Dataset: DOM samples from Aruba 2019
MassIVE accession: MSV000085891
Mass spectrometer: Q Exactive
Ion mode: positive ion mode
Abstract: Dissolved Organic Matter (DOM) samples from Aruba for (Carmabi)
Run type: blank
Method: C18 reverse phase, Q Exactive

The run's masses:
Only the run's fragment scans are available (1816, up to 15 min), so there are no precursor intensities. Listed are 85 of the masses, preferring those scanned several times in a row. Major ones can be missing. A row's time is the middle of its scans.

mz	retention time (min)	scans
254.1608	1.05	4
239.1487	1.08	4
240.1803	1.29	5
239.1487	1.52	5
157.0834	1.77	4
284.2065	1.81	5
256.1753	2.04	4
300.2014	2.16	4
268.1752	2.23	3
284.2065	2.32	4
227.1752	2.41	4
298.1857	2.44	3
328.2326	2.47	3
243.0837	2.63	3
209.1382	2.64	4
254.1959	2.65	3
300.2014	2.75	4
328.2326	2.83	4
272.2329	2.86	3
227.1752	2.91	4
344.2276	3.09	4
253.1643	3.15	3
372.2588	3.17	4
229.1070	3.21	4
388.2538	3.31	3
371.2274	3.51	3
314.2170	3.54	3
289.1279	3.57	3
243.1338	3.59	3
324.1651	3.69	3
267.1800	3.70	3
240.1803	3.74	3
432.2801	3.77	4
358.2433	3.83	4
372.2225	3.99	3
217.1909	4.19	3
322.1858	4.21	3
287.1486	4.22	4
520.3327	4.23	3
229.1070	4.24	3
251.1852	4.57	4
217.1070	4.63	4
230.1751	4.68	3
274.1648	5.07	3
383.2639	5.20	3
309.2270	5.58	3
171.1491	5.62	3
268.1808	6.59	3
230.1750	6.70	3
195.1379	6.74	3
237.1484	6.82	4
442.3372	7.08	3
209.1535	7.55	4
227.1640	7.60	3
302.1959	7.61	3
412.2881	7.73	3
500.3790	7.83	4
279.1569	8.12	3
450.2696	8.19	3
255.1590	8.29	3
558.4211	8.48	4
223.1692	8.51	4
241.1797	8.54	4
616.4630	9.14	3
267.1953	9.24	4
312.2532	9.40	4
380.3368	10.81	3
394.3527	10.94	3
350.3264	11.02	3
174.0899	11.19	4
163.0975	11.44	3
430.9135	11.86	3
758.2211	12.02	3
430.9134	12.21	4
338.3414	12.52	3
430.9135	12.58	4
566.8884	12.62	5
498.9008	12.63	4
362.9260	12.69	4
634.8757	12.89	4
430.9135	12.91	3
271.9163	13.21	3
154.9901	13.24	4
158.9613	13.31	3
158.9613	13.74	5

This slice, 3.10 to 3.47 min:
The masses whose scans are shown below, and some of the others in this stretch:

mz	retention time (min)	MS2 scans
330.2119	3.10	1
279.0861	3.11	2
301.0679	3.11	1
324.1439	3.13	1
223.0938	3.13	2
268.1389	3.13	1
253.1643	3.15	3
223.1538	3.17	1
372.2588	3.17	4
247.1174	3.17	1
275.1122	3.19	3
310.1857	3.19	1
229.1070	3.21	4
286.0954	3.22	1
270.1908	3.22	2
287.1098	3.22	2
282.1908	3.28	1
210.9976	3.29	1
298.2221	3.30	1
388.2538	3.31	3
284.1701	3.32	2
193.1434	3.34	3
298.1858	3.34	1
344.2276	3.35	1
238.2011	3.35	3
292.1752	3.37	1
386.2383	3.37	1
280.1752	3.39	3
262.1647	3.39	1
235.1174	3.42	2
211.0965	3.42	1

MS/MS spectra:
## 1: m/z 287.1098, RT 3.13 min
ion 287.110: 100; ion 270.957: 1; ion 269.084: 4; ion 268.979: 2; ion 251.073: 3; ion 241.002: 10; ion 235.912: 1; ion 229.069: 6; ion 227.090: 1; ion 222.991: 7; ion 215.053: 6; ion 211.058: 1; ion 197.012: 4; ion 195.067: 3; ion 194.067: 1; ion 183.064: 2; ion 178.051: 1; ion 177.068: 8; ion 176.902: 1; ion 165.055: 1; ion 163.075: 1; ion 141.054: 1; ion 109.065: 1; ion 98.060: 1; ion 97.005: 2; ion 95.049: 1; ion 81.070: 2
Small ions: 109.065 C7H9O+, 95.049 C6H7O+, 81.070 C6H9+. No formula scored well. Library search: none.

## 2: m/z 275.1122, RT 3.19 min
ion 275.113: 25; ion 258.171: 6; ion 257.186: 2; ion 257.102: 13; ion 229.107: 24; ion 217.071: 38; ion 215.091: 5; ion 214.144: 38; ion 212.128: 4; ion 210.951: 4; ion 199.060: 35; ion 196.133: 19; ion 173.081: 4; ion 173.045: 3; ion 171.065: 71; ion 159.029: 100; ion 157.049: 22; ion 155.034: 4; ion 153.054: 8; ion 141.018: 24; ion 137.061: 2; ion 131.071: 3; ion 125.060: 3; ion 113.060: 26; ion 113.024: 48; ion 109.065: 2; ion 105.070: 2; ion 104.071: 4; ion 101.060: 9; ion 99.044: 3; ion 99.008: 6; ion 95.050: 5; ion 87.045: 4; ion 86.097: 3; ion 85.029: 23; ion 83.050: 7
Peaks explained: 171.065 C8H11O4+, 159.029 C6H7O5+, 113.024 C5H5O3+. Composition C12H19O7+; not identified further. Estimated probability 1.00.

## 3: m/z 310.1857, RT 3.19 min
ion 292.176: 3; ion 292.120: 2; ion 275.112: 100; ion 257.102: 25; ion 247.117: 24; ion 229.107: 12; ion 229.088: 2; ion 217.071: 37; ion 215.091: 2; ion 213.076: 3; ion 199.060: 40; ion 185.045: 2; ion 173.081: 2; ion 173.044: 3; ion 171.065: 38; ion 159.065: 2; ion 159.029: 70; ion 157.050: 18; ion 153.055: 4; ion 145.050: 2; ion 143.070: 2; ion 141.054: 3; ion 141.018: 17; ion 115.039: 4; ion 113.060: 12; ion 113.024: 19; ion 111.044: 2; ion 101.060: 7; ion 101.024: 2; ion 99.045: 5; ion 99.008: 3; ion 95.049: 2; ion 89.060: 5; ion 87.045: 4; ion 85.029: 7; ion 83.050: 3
Small ions: 113.060 C6H9O2+, 101.060 C5H9O2+, 89.060 C4H9O2+, 85.029 C4H5O2+. No formula scored well. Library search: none.

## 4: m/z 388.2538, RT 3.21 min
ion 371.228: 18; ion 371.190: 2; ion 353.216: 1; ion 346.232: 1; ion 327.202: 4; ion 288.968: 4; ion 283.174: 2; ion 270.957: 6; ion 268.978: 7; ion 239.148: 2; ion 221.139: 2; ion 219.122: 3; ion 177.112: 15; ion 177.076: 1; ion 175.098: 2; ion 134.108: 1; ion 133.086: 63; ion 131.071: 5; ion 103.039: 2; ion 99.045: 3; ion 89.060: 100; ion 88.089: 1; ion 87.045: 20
Precursor loses NH3 to 371.228. Peaks explained: 133.086 C6H13O3+, 89.060 C4H9O2+, 87.045 C4H7O2+. [M+NH4]+ of C16H34O9, probably Octaethylene glycol, OCCOCCOCCOCCOCCOCCOCCOCCO. Estimated probability 0.88. Class: Organooxygen compounds.
Candidates for C16H34O9 [M+NH4]+, with the chance of each:
  Octaethylene glycol, OCCOCCOCCOCCOCCOCCOCCOCCO 0.88
  something else 0.12

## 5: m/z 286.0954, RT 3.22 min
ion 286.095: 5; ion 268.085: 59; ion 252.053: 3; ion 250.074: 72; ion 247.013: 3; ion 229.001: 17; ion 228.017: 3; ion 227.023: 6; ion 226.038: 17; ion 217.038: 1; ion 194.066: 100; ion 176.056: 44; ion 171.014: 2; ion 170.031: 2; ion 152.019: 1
Precursor loses H2O to 268.085, 2 H2O to 250.074. Candidate ion formulas, none certain: C9H20NO7S+ 0.88. Top candidate: [M+H]+ of C9H19NO7S. Assuming C9H20NO7S+: peaks explained: 268.085 C9H18NO6S+, 250.074 C9H16NO5S+, 194.066 C6H12NO6+. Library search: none.

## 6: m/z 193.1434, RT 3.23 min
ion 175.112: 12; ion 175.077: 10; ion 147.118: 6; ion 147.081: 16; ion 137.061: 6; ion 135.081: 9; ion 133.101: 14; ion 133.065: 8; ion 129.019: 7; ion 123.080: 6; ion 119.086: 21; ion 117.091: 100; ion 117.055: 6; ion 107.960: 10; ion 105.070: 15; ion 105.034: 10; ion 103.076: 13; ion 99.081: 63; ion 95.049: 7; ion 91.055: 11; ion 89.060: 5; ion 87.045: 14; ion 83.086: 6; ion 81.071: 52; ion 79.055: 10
Peaks explained: 117.091 C6H13O2+, 99.081 C6H11O+. C9H21O4+; most likely C9H20O4 as [M+H]+. No structure assigned. Estimated probability 0.97.
Candidates for C9H20O4 [M+H]+, with the chance of each:
  2-ethyl-2-(2-hydroxypropoxymethyl)propane-1,3-diol, CCC(CO)(CO)COCC(C)O 0.14
  2-ethyl-2-(3-hydroxypropoxymethyl)propane-1,3-diol, CCC(CO)(CO)COCCCO 0.13
  something else 0.73

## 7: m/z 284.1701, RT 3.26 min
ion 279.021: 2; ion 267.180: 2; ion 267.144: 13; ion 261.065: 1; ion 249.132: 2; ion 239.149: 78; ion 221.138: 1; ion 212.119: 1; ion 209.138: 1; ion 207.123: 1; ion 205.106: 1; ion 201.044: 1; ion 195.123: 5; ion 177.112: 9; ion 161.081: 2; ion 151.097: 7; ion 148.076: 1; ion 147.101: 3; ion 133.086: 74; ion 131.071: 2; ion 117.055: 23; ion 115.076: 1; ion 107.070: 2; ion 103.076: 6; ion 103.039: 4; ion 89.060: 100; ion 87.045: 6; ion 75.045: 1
Peaks explained: 239.149 C10H23O6+, 133.086 C6H13O3+, 117.055 C5H9O3+, 89.060 C4H9O2+. C11H26NO7+; most likely C11H22O7 as [M+NH4]+. No structure assigned. Estimated probability 0.98.
Candidates for C11H22O7 [M+NH4]+, with the chance of each:
  O=COCCOCCOCCOCCOCCO (in silico) 0.18
  something else 0.82

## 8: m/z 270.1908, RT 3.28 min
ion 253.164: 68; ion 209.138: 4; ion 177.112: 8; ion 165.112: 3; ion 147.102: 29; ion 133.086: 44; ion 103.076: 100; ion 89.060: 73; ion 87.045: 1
Assigned ions: 253.164 C11H25O6+, 133.086 C6H13O3+, 103.076 C5H11O2+, 89.060 C4H9O2+. Best structure, with high confidence: 2,5,8,11,14-Pentaoxahexadecan-16-ol, COCCOCCOCCOCCOCCO (C11H24O6, [M+NH4]+). Estimated probability 0.95.
Candidates for C11H24O6 [M+NH4]+, with the chance of each:
  2,5,8,11,14-Pentaoxahexadecan-16-ol, COCCOCCOCCOCCOCCO 0.95
  something else 0.05

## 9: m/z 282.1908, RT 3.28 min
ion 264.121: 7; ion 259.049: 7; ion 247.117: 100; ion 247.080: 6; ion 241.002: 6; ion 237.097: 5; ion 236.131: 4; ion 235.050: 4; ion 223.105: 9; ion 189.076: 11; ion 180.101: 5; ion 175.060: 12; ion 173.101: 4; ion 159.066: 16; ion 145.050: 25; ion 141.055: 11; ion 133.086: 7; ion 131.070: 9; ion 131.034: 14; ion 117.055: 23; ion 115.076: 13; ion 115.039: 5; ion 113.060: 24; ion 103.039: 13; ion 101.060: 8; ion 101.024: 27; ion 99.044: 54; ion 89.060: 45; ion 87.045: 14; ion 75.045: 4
Small ions: 133.086 C6H13O3+, 89.060 C4H9O2+. Possible markers: 89.060 (polyethylene glycol unit). No formula scored well. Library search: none.

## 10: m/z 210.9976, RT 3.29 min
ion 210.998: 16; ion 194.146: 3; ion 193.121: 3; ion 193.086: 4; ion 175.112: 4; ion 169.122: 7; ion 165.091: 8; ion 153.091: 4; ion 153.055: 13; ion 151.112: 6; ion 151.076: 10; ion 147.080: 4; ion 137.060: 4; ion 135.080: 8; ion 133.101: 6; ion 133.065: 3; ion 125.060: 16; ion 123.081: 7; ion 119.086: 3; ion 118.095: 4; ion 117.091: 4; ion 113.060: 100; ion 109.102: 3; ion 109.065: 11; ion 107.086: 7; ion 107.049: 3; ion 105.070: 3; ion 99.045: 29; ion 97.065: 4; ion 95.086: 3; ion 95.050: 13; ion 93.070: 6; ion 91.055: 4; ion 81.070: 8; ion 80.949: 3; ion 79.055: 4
No formula scored well. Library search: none.

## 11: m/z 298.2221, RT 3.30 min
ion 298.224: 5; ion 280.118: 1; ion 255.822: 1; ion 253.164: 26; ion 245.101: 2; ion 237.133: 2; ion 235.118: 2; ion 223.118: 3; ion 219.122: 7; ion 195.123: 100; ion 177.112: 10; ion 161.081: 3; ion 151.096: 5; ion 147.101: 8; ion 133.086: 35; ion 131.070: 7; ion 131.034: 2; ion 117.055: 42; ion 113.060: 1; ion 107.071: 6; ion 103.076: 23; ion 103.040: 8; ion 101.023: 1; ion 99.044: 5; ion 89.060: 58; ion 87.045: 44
Precursor loses C2H7N to 253.164. Assigned product ions: 253.164 C11H25O6+, 195.123 C8H19O5+, 133.086 C6H13O3+, 117.055 C5H9O3+, 89.060 C4H9O2+, 87.045 C4H7O2+. Best ion formula, uncertain: C13H32NO6+. Estimated probability 0.61.

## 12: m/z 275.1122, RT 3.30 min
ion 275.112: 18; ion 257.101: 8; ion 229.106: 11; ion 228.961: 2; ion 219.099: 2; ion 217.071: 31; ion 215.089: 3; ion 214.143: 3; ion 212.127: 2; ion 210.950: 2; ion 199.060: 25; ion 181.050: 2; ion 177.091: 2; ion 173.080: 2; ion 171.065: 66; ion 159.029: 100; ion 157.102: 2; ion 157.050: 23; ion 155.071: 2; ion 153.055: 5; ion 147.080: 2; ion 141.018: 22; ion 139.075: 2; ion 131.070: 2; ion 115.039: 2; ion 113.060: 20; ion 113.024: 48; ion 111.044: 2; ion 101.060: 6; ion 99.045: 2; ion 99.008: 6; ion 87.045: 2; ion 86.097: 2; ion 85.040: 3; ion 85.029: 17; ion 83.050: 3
Assigned ions: 171.065 C8H11O4+, 159.029 C6H7O5+. C12H19O7+; most likely C12H18O7 as [M+H]+. No structure assigned. Estimated probability 0.94.
Candidates for C12H18O7 [M+H]+, with the chance of each:
  Diprogulic acid, CC1(C)OCC2OC3(C(=O)O)OC(C)(C)OC3C2O1 0.17
  CC1(C)OC2OC(C(=O)O)C3OC(C)(C)OC3C2O1 0.07
  something else 0.76

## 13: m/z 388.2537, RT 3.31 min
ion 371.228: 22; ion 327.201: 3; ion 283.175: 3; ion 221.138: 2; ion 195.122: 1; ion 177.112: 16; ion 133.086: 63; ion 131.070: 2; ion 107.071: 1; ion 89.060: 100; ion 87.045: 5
Assigned ions: 371.228 C16H35O9+, 177.112 C8H17O4+, 133.086 C6H13O3+, 89.060 C4H9O2+, 87.045 C4H7O2+. Best structure, with high confidence: Octaethylene glycol, OCCOCCOCCOCCOCCOCCOCCOCCO (C16H34O9, [M+NH4]+). Estimated probability 0.91.
Candidates for C16H34O9 [M+NH4]+, with the chance of each:
  Octaethylene glycol, OCCOCCOCCOCCOCCOCCOCCOCCO 0.91
  something else 0.09

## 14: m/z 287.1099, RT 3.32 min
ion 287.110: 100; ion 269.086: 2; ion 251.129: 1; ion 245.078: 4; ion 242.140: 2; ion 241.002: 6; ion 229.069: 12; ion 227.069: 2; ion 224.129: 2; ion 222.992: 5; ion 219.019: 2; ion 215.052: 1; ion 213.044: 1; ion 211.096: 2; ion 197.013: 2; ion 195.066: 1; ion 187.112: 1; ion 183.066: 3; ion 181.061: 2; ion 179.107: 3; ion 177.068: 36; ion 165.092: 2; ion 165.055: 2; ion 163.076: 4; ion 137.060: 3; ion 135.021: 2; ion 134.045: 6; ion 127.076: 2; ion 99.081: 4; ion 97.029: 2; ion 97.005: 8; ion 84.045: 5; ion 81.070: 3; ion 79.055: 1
Small ions: 99.081 C6H11O+, 97.029 C5H5O2+, 84.045 C4H6NO+, 81.070 C6H9+. No formula scored well. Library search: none.

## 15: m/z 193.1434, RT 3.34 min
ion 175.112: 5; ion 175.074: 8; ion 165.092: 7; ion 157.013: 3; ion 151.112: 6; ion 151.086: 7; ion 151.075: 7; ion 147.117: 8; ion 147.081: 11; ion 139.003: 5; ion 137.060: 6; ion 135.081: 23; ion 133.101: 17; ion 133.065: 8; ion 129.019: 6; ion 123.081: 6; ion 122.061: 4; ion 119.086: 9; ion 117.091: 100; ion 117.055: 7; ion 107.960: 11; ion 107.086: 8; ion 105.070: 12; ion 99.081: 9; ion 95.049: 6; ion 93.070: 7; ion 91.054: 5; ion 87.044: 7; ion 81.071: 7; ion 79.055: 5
Peaks explained: 117.091 C6H13O2+, 105.070 C8H9+. C9H21O4+; most likely C9H20O4 as [M+H]+. No structure assigned. Estimated probability 0.96.

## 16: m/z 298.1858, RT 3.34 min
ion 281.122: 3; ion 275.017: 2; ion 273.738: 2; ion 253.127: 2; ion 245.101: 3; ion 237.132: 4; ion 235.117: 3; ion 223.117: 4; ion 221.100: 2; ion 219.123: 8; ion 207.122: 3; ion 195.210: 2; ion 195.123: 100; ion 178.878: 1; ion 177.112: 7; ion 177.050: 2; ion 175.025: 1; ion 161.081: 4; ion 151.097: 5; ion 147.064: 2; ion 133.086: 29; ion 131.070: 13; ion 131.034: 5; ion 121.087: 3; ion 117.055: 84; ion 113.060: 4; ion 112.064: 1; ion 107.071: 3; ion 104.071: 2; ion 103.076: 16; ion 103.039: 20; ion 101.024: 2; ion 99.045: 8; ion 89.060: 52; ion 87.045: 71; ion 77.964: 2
C12H28NO7+; most likely C12H24O7 as [M+NH4]+. No structure assigned. Estimated probability 0.94.
Candidates for C12H24O7 [M+NH4]+, with the chance of each:
  O=CCOCCOCCOCCOCCOCCO 0.20
  COC(=O)CCOCCOCCOCCOCCO 0.03
  OCCOCCOCCOCCOCC1OCCO1 (in silico) 0.03
  something else 0.74

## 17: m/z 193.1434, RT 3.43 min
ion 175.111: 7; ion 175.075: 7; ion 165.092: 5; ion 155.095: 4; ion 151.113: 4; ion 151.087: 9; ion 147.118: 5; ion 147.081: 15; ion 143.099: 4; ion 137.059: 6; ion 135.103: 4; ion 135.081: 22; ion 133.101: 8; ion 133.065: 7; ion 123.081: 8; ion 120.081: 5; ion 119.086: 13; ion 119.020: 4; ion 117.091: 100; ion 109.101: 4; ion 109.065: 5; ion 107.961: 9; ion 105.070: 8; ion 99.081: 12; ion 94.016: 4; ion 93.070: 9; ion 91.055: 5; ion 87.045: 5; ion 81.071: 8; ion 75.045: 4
Peaks explained: 123.081 C8H11O+, 117.091 C6H13O2+, 105.070 C8H9+, 99.081 C6H11O+, 93.070 C7H9+, 81.071 C6H9+. C9H21O4+; most likely C9H20O4 as [M+H]+. No structure assigned. Estimated probability 0.96.

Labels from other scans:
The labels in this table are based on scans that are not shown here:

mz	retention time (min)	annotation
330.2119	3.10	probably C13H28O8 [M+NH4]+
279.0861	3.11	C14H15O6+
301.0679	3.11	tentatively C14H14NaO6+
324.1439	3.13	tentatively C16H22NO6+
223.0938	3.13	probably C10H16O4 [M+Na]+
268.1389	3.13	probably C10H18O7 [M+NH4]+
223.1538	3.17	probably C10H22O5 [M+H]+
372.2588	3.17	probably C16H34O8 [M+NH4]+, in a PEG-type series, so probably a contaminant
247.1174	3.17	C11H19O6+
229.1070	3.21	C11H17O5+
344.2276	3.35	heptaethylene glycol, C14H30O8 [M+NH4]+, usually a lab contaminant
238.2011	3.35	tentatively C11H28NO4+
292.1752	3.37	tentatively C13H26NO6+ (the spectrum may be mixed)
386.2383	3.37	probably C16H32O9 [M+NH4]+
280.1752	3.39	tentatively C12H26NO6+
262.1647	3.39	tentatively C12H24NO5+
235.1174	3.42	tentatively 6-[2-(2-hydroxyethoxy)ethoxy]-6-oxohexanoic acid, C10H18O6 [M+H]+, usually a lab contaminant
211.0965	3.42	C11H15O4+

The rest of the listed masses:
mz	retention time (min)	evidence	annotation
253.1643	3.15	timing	probably [M+H]+ of the molecule that gives 270.1908 (2,5,8,11,14-Pentaoxahexadecan-16-ol), usually a lab contaminant
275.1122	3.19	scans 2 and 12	probably C12H18O7 [M+H]+
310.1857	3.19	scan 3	not assigned
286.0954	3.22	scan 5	not assigned
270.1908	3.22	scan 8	2,5,8,11,14-Pentaoxahexadecan-16-ol, C11H24O6 [M+NH4]+, usually a lab contaminant
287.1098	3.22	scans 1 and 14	not assigned
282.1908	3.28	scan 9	not assigned
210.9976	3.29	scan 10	not assigned
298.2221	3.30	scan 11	tentatively C13H32NO6+
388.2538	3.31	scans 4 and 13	likely Octaethylene glycol, C16H34O9 [M+NH4]+, usually a lab contaminant
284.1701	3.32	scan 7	probably C11H22O7 [M+NH4]+
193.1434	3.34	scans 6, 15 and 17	probably C9H20O4 [M+H]+
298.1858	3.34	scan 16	probably C12H24O7 [M+NH4]+

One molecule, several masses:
- At 3.22 min, 2 masses probably come from one molecule, 2,5,8,11,14-Pentaoxahexadecan-16-ol (C11H24O6), usually a lab contaminant: 270.1908 [M+NH4]+ and 253.1643 [M+H]+.